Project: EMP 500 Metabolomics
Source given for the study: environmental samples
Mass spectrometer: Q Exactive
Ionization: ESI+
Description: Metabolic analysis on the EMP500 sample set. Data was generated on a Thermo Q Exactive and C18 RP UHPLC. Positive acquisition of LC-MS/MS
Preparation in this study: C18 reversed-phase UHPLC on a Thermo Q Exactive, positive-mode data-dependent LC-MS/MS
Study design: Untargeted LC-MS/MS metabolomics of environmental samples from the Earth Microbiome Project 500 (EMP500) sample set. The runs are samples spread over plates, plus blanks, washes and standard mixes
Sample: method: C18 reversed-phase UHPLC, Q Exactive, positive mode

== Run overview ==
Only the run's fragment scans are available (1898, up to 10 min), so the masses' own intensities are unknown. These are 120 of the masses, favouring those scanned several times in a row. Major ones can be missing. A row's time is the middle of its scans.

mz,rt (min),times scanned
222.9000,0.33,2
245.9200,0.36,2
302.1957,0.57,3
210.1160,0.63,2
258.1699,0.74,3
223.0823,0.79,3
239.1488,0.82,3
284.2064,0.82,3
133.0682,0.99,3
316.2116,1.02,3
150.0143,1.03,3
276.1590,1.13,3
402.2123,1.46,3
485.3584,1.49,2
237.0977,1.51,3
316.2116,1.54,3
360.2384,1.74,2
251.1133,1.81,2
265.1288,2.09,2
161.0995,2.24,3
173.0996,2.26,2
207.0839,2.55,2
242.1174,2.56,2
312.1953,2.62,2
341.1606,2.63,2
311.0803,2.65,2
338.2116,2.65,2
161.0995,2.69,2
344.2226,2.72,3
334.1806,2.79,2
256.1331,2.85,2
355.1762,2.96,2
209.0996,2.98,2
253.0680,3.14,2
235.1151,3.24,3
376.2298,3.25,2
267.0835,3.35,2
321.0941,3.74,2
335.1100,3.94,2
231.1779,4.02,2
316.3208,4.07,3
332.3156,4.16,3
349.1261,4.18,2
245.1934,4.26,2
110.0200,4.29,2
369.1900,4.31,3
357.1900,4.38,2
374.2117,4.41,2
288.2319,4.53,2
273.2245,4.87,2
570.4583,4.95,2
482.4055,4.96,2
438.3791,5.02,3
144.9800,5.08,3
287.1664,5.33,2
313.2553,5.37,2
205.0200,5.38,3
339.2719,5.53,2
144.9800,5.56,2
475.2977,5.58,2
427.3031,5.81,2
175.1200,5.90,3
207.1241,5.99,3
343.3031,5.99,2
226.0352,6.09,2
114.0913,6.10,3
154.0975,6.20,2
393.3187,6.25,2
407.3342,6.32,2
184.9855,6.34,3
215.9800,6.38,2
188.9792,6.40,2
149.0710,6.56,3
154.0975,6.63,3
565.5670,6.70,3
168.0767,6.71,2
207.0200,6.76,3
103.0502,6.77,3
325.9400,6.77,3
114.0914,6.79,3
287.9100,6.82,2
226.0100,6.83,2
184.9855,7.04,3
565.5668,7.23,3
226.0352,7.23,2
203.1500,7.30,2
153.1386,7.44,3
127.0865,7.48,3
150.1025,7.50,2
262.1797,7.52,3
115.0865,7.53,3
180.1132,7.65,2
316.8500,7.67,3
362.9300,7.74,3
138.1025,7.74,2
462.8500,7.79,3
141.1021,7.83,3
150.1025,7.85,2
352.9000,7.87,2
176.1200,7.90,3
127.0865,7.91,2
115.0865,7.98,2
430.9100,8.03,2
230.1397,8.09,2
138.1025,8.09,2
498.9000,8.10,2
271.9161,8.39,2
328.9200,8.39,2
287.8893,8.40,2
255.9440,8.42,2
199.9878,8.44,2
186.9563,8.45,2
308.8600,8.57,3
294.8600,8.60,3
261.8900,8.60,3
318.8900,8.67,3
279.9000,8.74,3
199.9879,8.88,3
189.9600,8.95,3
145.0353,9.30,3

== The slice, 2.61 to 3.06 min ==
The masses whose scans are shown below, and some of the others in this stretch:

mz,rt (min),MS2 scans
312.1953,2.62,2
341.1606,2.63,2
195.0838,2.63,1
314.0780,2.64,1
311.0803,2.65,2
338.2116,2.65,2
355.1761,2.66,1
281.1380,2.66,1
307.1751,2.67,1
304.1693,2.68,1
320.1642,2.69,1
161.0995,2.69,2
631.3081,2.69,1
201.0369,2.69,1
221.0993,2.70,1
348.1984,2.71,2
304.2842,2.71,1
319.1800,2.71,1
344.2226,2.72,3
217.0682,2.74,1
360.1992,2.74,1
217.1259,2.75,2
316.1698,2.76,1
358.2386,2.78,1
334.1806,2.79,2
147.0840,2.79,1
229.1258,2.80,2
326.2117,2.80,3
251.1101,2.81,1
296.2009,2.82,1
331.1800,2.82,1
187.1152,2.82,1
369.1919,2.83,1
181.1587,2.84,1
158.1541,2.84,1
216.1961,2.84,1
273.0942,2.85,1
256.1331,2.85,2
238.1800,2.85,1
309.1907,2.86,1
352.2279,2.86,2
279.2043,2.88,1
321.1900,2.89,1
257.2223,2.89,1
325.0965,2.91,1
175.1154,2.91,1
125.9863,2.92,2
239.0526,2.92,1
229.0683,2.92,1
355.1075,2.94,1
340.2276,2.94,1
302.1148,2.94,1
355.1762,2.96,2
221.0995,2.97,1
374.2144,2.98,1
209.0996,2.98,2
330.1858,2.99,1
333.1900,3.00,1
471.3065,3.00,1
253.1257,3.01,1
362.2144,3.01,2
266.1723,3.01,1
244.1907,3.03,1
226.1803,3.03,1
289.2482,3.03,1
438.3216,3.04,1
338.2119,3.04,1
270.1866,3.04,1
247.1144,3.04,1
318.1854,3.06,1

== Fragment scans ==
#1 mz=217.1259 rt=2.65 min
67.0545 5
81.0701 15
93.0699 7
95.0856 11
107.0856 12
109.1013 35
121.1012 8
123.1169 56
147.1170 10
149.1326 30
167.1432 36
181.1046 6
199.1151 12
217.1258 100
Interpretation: Best ion formula, uncertain: C11H21O2S+.
Annotated peaks: m/z 217.1258 C11H21O2S+ precursor | m/z 199.1151 C11H19OS+ | m/z 181.1046 C11H17S+ | m/z 167.1432 C11H19O+ | m/z 149.1326 C11H17+ | m/z 147.1170 C11H15+ | m/z 123.1169 C9H15+ | m/z 121.1012 C9H13+ | m/z 109.1013 C8H13+ | m/z 107.0856 C8H11+ | m/z 95.0856 C7H11+ | m/z 93.0699 C7H9+ | m/z 81.0701 C6H9+ | m/z 67.0545 C5H7+

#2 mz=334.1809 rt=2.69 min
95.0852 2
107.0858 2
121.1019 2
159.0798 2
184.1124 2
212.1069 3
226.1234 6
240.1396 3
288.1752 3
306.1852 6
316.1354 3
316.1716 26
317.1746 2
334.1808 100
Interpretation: Neutral losses: H2O to 316.1716, CO to 306.1852, CH2O2 to 288.1752. By mass alone: 121.1019 C9H13+, 107.0858 C8H11+, 95.0852 C7H11+.

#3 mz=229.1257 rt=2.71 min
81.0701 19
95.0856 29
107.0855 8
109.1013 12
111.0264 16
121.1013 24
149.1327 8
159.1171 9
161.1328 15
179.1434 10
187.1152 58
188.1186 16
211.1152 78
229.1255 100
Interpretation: Composition C12H21O2S+; not identified further.
Annotated peaks: m/z 229.1255 C12H21O2S+ precursor | m/z 211.1152 C12H19OS+ | m/z 187.1152 C10H19OS+ | m/z 179.1434 C12H19O+ | m/z 161.1328 C12H17+ | m/z 159.1171 C12H15+ | m/z 149.1327 C11H17+ | m/z 121.1013 C9H13+ | m/z 111.0264 C6H7S+ | m/z 109.1013 C8H13+ | m/z 107.0855 C8H11+ | m/z 95.0856 C7H11+ | m/z 81.0701 C6H9+

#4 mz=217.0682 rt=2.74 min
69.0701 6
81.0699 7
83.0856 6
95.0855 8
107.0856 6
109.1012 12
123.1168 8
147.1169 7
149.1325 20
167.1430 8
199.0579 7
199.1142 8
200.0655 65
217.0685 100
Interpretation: Ion C13H13OS+, likely [M+H]+ of C13H12OS; structure open. A better scan would help confirm this.
Annotated peaks: m/z 217.0685 C13H13OS+ precursor | m/z 200.0655 C13H12S+• | m/z 199.0579 C13H11S+ | m/z 81.0699 C6H9+ | m/z 69.0701 C5H9+
Candidates for C13H12OS [M+H]+, with the chance of each: 1-methylsulfinyl-4-phenylbenzene, CS(=O)c1ccc(-c2ccccc2)cc1 6% | 1-methylsulfinyl-2-phenylbenzene, CS(=O)c1ccccc1-c1ccccc1 5% | not listed 89%

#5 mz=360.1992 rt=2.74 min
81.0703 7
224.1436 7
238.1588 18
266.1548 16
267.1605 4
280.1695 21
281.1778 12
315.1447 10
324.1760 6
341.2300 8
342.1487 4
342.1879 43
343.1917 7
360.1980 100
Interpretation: Candidate ion formulas, none certain: C21H30NO2S+, score 0.84. If right, neutral C21H29NO2S, [M+H]+. Under C21H30NO2S+: assigned ions: 342.1879 C21H28NOS+, 280.1695 C19H22NO+, 266.1548 C18H20NO+, 238.1588 C17H20N+, 224.1436 C16H18N+, 81.0703 C6H9+. Neutral losses: H2O to 342.1879.

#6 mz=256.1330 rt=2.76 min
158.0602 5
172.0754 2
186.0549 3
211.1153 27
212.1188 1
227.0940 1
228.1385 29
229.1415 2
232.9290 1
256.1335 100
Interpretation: Composition C16H18NO2+; not identified further.
Annotated peaks: m/z 256.1335 C16H18NO2+ precursor | m/z 228.1385 C15H18NO+ | m/z 186.0549 C11H8NO2+ | m/z 172.0754 C11H10NO+ | m/z 158.0602 C10H8NO+

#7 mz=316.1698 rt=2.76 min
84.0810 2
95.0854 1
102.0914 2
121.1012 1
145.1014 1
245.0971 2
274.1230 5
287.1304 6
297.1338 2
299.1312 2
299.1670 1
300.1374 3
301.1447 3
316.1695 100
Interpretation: Best ion formula, uncertain: C22H22NO+.
Annotated peaks: m/z 316.1695 C22H22NO+ precursor | m/z 300.1374 C21H18NO+ | m/z 299.1670 C22H21N+• | m/z 287.1304 C20H17NO+• | m/z 274.1230 C19H16NO+ | m/z 245.0971 C18H13O+ | m/z 145.1014 C11H13+ | m/z 121.1012 C9H13+ | m/z 102.0914 C5H12NO+ | m/z 95.0854 C7H11+ | m/z 84.0810 C5H10N+

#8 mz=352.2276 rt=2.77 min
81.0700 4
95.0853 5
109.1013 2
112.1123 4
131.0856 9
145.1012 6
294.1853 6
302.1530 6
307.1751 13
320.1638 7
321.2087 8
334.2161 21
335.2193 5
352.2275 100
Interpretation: Best ion formula, uncertain: C23H30NO2+.
Annotated peaks: m/z 352.2275 C23H30NO2+ precursor | m/z 334.2161 C23H28NO+ | m/z 321.2087 C22H27NO+• | m/z 294.1853 C20H24NO+ | m/z 145.1012 C11H13+ | m/z 131.0856 C10H11+ | m/z 112.1123 C7H14N+ | m/z 109.1013 C8H13+ | m/z 95.0853 C7H11+ | m/z 81.0700 C6H9+

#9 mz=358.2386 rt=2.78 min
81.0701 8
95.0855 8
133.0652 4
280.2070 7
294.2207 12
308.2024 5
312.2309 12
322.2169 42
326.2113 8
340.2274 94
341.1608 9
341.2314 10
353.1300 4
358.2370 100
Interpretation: Ion C22H32NO3+, likely [M+H]+ of C22H31NO3; structure open.
Annotated peaks: m/z 358.2370 C22H32NO3+ precursor | m/z 340.2274 C22H30NO2+ | m/z 326.2113 C21H28NO2+ | m/z 322.2169 C22H28NO+ | m/z 308.2024 C21H26NO+ | m/z 294.2207 C21H28N+ | m/z 280.2070 C20H26N+ | m/z 133.0652 C9H9O+ | m/z 95.0855 C7H11+ | m/z 81.0701 C6H9+
Candidates for C22H31NO3 [M+H]+, with the chance of each: Epostane, CC1(O)CCC2C3CCC45OC4(C)C(O)=C(C#N)CC5(C)C3CCC21C 23% | not listed 77%

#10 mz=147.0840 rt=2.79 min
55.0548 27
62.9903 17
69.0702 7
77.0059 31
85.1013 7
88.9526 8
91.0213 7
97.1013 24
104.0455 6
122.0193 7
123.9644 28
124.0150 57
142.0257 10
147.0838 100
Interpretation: Ion C7H15OS+, likely [M+H]+ of C7H14OS; structure open.
Annotated peaks: m/z 147.0838 C7H15OS+ precursor | m/z 97.1013 C7H13+ | m/z 91.0213 C3H7OS+ | m/z 85.1013 C6H13+ | m/z 77.0059 C2H5OS+ | m/z 69.0702 C5H9+ | m/z 62.9903 CH3OS+ | m/z 55.0548 C4H7+

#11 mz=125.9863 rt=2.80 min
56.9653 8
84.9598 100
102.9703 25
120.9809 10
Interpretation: Likely calcium adduct ion: CaC3H4NO2+.

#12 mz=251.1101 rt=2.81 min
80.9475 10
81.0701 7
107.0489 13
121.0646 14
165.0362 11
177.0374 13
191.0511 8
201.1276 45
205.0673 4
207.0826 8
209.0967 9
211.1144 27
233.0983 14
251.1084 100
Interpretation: By mass alone: 81.0701 C6H9+.

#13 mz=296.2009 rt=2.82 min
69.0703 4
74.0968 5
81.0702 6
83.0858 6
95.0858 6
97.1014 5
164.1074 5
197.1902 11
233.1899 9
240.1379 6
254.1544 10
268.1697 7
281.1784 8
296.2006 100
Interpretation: Best ion formula, uncertain: C20H26NO+.
Annotated peaks: m/z 296.2006 C20H26NO+ precursor | m/z 281.1784 C19H23NO+• | m/z 268.1697 C18H22NO+ | m/z 254.1544 C17H20NO+ | m/z 240.1379 C16H18NO+ | m/z 164.1074 C10H14NO+ | m/z 97.1014 C7H13+ | m/z 95.0858 C7H11+ | m/z 83.0858 C6H11+ | m/z 81.0702 C6H9+ | m/z 74.0968 C4H12N+ | m/z 69.0703 C5H9+

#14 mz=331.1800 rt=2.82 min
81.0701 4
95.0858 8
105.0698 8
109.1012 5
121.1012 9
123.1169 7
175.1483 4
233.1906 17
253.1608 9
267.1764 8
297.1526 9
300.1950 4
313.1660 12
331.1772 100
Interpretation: By mass alone: 123.1169 C9H15+, 121.1012 C9H13+, 109.1012 C8H13+, 105.0698 C8H9+, 95.0858 C7H11+, 81.0701 C6H9+.

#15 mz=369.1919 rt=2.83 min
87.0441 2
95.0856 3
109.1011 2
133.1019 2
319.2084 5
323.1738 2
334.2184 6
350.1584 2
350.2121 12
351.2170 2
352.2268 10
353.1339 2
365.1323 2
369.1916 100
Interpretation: By mass alone: 133.1019 C10H13+, 109.1011 C8H13+, 95.0856 C7H11+, 87.0441 C4H7O2+.

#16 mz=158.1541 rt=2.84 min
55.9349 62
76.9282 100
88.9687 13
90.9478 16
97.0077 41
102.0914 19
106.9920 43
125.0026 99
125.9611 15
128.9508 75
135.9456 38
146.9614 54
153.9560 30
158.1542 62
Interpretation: Best ion formula, uncertain: C9H20NO+. A better scan would help confirm this. Some main peaks are unassigned, so the spectrum may be mixed.

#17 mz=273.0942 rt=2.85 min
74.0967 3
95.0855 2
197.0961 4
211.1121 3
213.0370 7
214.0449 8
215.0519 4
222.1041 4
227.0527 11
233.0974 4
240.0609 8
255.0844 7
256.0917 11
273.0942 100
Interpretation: Best ion formula, uncertain: C16H17O2S+.
Annotated peaks: m/z 273.0942 C16H17O2S+ precursor | m/z 256.0917 C16H16OS+• | m/z 255.0844 C16H15OS+ | m/z 240.0609 C15H12OS+• | m/z 227.0527 C14H11OS+ | m/z 222.1041 C16H14O+• | m/z 215.0519 C13H11OS+ | m/z 214.0449 C13H10OS+• | m/z 213.0370 C13H9OS+ | m/z 211.1121 C15H15O+ | m/z 197.0961 C14H13O+ | m/z 95.0855 C7H11+

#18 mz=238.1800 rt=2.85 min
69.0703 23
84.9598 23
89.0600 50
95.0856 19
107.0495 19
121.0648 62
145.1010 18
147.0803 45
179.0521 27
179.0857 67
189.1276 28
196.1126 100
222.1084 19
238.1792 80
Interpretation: Best ion formula, uncertain: C14H24NO2+.

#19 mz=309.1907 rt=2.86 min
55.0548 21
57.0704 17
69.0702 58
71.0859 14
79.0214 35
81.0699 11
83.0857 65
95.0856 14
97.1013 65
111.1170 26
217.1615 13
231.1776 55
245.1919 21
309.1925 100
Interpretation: Best ion formula, uncertain: C14H29O7+. Another ion of the same compound would help confirm this.
Annotated peaks: m/z 309.1925 C14H29O7+ precursor | m/z 111.1170 C8H15+ | m/z 97.1013 C7H13+ | m/z 95.0856 C7H11+ | m/z 83.0857 C6H11+ | m/z 81.0699 C6H9+ | m/z 71.0859 C5H11+ | m/z 69.0702 C5H9+ | m/z 57.0704 C4H9+ | m/z 55.0548 C4H7+

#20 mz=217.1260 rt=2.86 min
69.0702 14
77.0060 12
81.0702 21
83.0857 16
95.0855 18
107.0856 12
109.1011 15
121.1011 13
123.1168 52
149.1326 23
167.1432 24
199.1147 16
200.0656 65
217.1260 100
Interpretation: Best ion formula, uncertain: C11H21O2S+.
Annotated peaks: m/z 217.1260 C11H21O2S+ precursor | m/z 199.1147 C11H19OS+ | m/z 167.1432 C11H19O+ | m/z 149.1326 C11H17+ | m/z 123.1168 C9H15+ | m/z 121.1011 C9H13+ | m/z 109.1011 C8H13+ | m/z 107.0856 C8H11+ | m/z 95.0855 C7H11+ | m/z 83.0857 C6H11+ | m/z 81.0702 C6H9+ | m/z 77.0060 C2H5OS+ | m/z 69.0702 C5H9+

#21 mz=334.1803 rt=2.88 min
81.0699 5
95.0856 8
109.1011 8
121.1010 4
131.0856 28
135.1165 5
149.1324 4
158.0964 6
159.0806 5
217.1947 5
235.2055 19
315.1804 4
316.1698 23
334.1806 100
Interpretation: Best ion formula, uncertain: C22H24NO2+.
Annotated peaks: m/z 334.1806 C22H24NO2+ precursor | m/z 316.1698 C22H22NO+ | m/z 159.0806 C11H11O+ | m/z 158.0964 C11H12N+ | m/z 149.1324 C11H17+ | m/z 135.1165 C10H15+ | m/z 131.0856 C10H11+ | m/z 121.1010 C9H13+ | m/z 109.1011 C8H13+ | m/z 95.0856 C7H11+ | m/z 81.0699 C6H9+

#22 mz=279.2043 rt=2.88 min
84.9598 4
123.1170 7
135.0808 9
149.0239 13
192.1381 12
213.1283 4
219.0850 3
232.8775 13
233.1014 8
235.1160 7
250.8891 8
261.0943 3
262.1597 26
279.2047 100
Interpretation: Composition C14H28N2NaO2+; not identified further. Another ion of the same compound would help confirm this.

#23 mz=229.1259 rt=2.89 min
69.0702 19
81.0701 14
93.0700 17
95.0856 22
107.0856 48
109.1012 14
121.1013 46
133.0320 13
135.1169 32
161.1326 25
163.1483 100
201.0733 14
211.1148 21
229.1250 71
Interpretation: Best ion formula, uncertain: C12H21O2S+.
Annotated peaks: m/z 229.1250 C12H21O2S+ precursor | m/z 211.1148 C12H19OS+ | m/z 163.1483 C12H19+ | m/z 161.1326 C12H17+ | m/z 135.1169 C10H15+ | m/z 133.0320 C5H9O2S+ | m/z 121.1013 C9H13+ | m/z 109.1012 C8H13+ | m/z 107.0856 C8H11+ | m/z 95.0856 C7H11+ | m/z 93.0700 C7H9+ | m/z 81.0701 C6H9+ | m/z 69.0702 C5H9+

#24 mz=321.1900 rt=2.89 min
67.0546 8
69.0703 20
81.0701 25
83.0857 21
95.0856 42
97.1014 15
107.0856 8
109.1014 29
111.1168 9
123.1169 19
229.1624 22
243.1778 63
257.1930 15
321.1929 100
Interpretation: By mass alone: 123.1169 C9H15+, 111.1168 C8H15+, 109.1014 C8H13+, 107.0856 C8H11+, 97.1014 C7H13+, 95.0856 C7H11+, 83.0857 C6H11+, 81.0701 C6H9+, 69.0703 C5H9+, 67.0546 C5H7+.

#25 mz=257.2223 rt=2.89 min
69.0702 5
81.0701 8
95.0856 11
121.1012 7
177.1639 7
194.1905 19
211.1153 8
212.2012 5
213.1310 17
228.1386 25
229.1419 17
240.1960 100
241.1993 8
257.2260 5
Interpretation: Ion C14H29N2O2+, likely [M+H]+ of C14H28N2O2; structure open. Class: Fatty Acyls.
Annotated peaks: m/z 240.1960 C14H26NO2+ | m/z 212.2012 C13H26NO+ | m/z 194.1905 C13H24N+ | m/z 177.1639 C13H21+ | m/z 121.1012 C9H13+ | m/z 95.0856 C7H11+ | m/z 81.0701 C6H9+ | m/z 69.0702 C5H9+
Candidates, with the chance of each: tetradecanediamide, NC(=O)CCCCCCCCCCCCC(N)=O as [M+H]+ 44% | 13-cyanotridecanoic acid, N#CCCCCCCCCCCCCC(=O)O as [M+NH4]+ 7% | not listed 49%

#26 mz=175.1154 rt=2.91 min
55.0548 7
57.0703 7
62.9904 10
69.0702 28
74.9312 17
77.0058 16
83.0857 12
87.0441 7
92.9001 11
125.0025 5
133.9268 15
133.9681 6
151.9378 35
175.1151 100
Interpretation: Best ion formula, uncertain: C9H19OS+.

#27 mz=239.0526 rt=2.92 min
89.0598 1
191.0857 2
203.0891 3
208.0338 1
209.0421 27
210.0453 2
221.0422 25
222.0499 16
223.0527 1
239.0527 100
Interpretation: Candidate ion formulas, none certain: C15H11OS+, score 0.47; C9H12NaO6+, score 0.31. Neutral losses: H2O to 221.0422, CH2O to 209.0421. By mass alone: 89.0598 C4H9O2+.

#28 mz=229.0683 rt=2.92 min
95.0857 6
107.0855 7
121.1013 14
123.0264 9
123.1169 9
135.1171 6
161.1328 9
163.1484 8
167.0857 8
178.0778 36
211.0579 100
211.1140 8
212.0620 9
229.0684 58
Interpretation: Best ion formula, uncertain: C14H13OS+.
Annotated peaks: m/z 229.0684 C14H13OS+ precursor | m/z 211.0579 C14H11S+ | m/z 178.0778 C14H10+• | m/z 167.0857 C13H11+ | m/z 123.0264 C7H7S+

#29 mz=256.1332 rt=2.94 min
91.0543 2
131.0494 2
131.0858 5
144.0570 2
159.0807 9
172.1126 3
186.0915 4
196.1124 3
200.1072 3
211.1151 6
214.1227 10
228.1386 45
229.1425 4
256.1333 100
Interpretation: Composition C16H18NO2+; not identified further.
Annotated peaks: m/z 256.1333 C16H18NO2+ precursor | m/z 228.1386 C15H18NO+ | m/z 214.1227 C14H16NO+ | m/z 200.1072 C13H14NO+ | m/z 196.1124 C14H14N+ | m/z 186.0915 C12H12NO+ | m/z 172.1126 C12H14N+ | m/z 159.0807 C11H11O+ | m/z 131.0858 C10H11+ | m/z 131.0494 C9H7O+ | m/z 91.0543 C7H7+

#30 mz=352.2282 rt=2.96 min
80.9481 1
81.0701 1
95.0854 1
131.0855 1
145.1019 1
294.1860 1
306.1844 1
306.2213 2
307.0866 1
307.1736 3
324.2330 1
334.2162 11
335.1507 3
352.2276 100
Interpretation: Best ion formula, uncertain: C23H30NO2+. A better scan would help confirm this.
Annotated peaks: m/z 352.2276 C23H30NO2+ precursor | m/z 334.2162 C23H28NO+ | m/z 324.2330 C22H30NO+ | m/z 306.2213 C22H28N+ | m/z 306.1844 C21H24NO+ | m/z 294.1860 C20H24NO+ | m/z 145.1019 C11H13+ | m/z 131.0855 C10H11+ | m/z 95.0854 C7H11+ | m/z 81.0701 C6H9+

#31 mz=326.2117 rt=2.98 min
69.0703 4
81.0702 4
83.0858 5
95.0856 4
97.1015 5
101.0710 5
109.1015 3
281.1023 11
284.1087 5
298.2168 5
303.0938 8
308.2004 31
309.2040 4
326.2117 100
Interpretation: Composition C21H28NO2+; not identified further.
Annotated peaks: m/z 326.2117 C21H28NO2+ precursor | m/z 308.2004 C21H26NO+ | m/z 298.2168 C20H28NO+ | m/z 109.1015 C8H13+ | m/z 97.1015 C7H13+ | m/z 95.0856 C7H11+ | m/z 83.0858 C6H11+ | m/z 81.0702 C6H9+ | m/z 69.0703 C5H9+

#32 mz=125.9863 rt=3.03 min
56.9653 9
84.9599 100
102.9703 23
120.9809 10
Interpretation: Likely calcium adduct ion: CaC3H4NO2+.

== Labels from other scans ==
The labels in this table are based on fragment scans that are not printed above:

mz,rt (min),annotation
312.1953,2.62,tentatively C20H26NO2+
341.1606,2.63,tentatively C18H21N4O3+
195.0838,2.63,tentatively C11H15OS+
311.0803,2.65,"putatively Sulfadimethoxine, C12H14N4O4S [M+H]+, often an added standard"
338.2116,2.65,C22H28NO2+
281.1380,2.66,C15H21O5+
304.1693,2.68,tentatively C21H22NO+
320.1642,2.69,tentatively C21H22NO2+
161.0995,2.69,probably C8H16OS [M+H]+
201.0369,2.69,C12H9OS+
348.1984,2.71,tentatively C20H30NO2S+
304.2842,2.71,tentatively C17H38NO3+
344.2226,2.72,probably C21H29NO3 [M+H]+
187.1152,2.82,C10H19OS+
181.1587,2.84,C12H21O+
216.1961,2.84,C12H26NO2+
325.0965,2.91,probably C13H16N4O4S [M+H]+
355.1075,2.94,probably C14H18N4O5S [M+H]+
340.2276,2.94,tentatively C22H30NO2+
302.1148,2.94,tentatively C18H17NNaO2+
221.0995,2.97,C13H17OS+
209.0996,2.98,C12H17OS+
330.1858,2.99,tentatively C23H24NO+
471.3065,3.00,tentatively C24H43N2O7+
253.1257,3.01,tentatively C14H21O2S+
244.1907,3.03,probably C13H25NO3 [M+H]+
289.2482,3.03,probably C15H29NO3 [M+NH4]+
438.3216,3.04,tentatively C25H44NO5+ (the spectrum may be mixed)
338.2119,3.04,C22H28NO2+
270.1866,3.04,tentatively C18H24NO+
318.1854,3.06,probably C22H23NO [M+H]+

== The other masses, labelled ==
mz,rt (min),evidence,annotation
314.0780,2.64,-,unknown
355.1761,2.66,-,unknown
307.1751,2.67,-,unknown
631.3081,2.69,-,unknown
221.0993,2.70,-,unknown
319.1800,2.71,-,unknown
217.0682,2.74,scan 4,probably C13H12OS [M+H]+
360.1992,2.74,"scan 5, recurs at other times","unknown (perhaps background, or a peak's tail)"
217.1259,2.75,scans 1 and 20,tentatively C11H21O2S+
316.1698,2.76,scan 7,tentatively C22H22NO+
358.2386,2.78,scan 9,probably C22H31NO3 [M+H]+
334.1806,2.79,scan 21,tentatively C22H24NO2+
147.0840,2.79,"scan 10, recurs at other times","probably C7H14OS [M+H]+ (perhaps background, or a peak's tail)"
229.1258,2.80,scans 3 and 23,C12H21O2S+
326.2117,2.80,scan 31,C21H28NO2+
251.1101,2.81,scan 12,unknown
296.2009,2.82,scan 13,tentatively C20H26NO+
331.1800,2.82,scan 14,unknown
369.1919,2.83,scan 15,unknown
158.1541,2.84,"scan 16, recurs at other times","tentatively C9H20NO+ (the spectrum may be mixed) (perhaps background, or a peak's tail)"
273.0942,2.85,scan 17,tentatively C16H17O2S+
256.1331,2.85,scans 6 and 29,C16H18NO2+
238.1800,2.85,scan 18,tentatively C14H24NO2+
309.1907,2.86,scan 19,tentatively C14H29O7+
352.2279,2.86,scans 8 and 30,tentatively C23H30NO2+
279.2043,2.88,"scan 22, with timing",probably [M+Na]+ of the molecule that gives 257.2223 (C14H28N2O2)
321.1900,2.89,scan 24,unknown
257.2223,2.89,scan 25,probably C14H28N2O2 [M+H]+
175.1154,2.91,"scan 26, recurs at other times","tentatively C9H19OS+ (perhaps background, or a peak's tail)"
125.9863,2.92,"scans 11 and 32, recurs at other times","probably a calcium adduct ion (perhaps background, or a peak's tail)"
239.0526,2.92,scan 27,unknown
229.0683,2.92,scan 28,tentatively C14H13OS+
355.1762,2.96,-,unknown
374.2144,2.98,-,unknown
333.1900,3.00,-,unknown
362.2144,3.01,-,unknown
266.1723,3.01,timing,probably [M+Na]+ of the molecule that gives 244.1907 (C13H25NO3)
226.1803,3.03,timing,probably [M+H-H2O]+ of the molecule that gives 244.1907 (C13H25NO3)
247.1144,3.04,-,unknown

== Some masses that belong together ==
- At 2.89 min, 2 masses probably come from one molecule, C14H28N2O2: 257.2223 [M+H]+ and 279.2043 [M+Na]+.
- At 3.03 min, 3 masses probably come from one molecule, C13H25NO3: 244.1907 [M+H]+, 266.1723 [M+Na]+ and 226.1803 [M+H-H2O]+.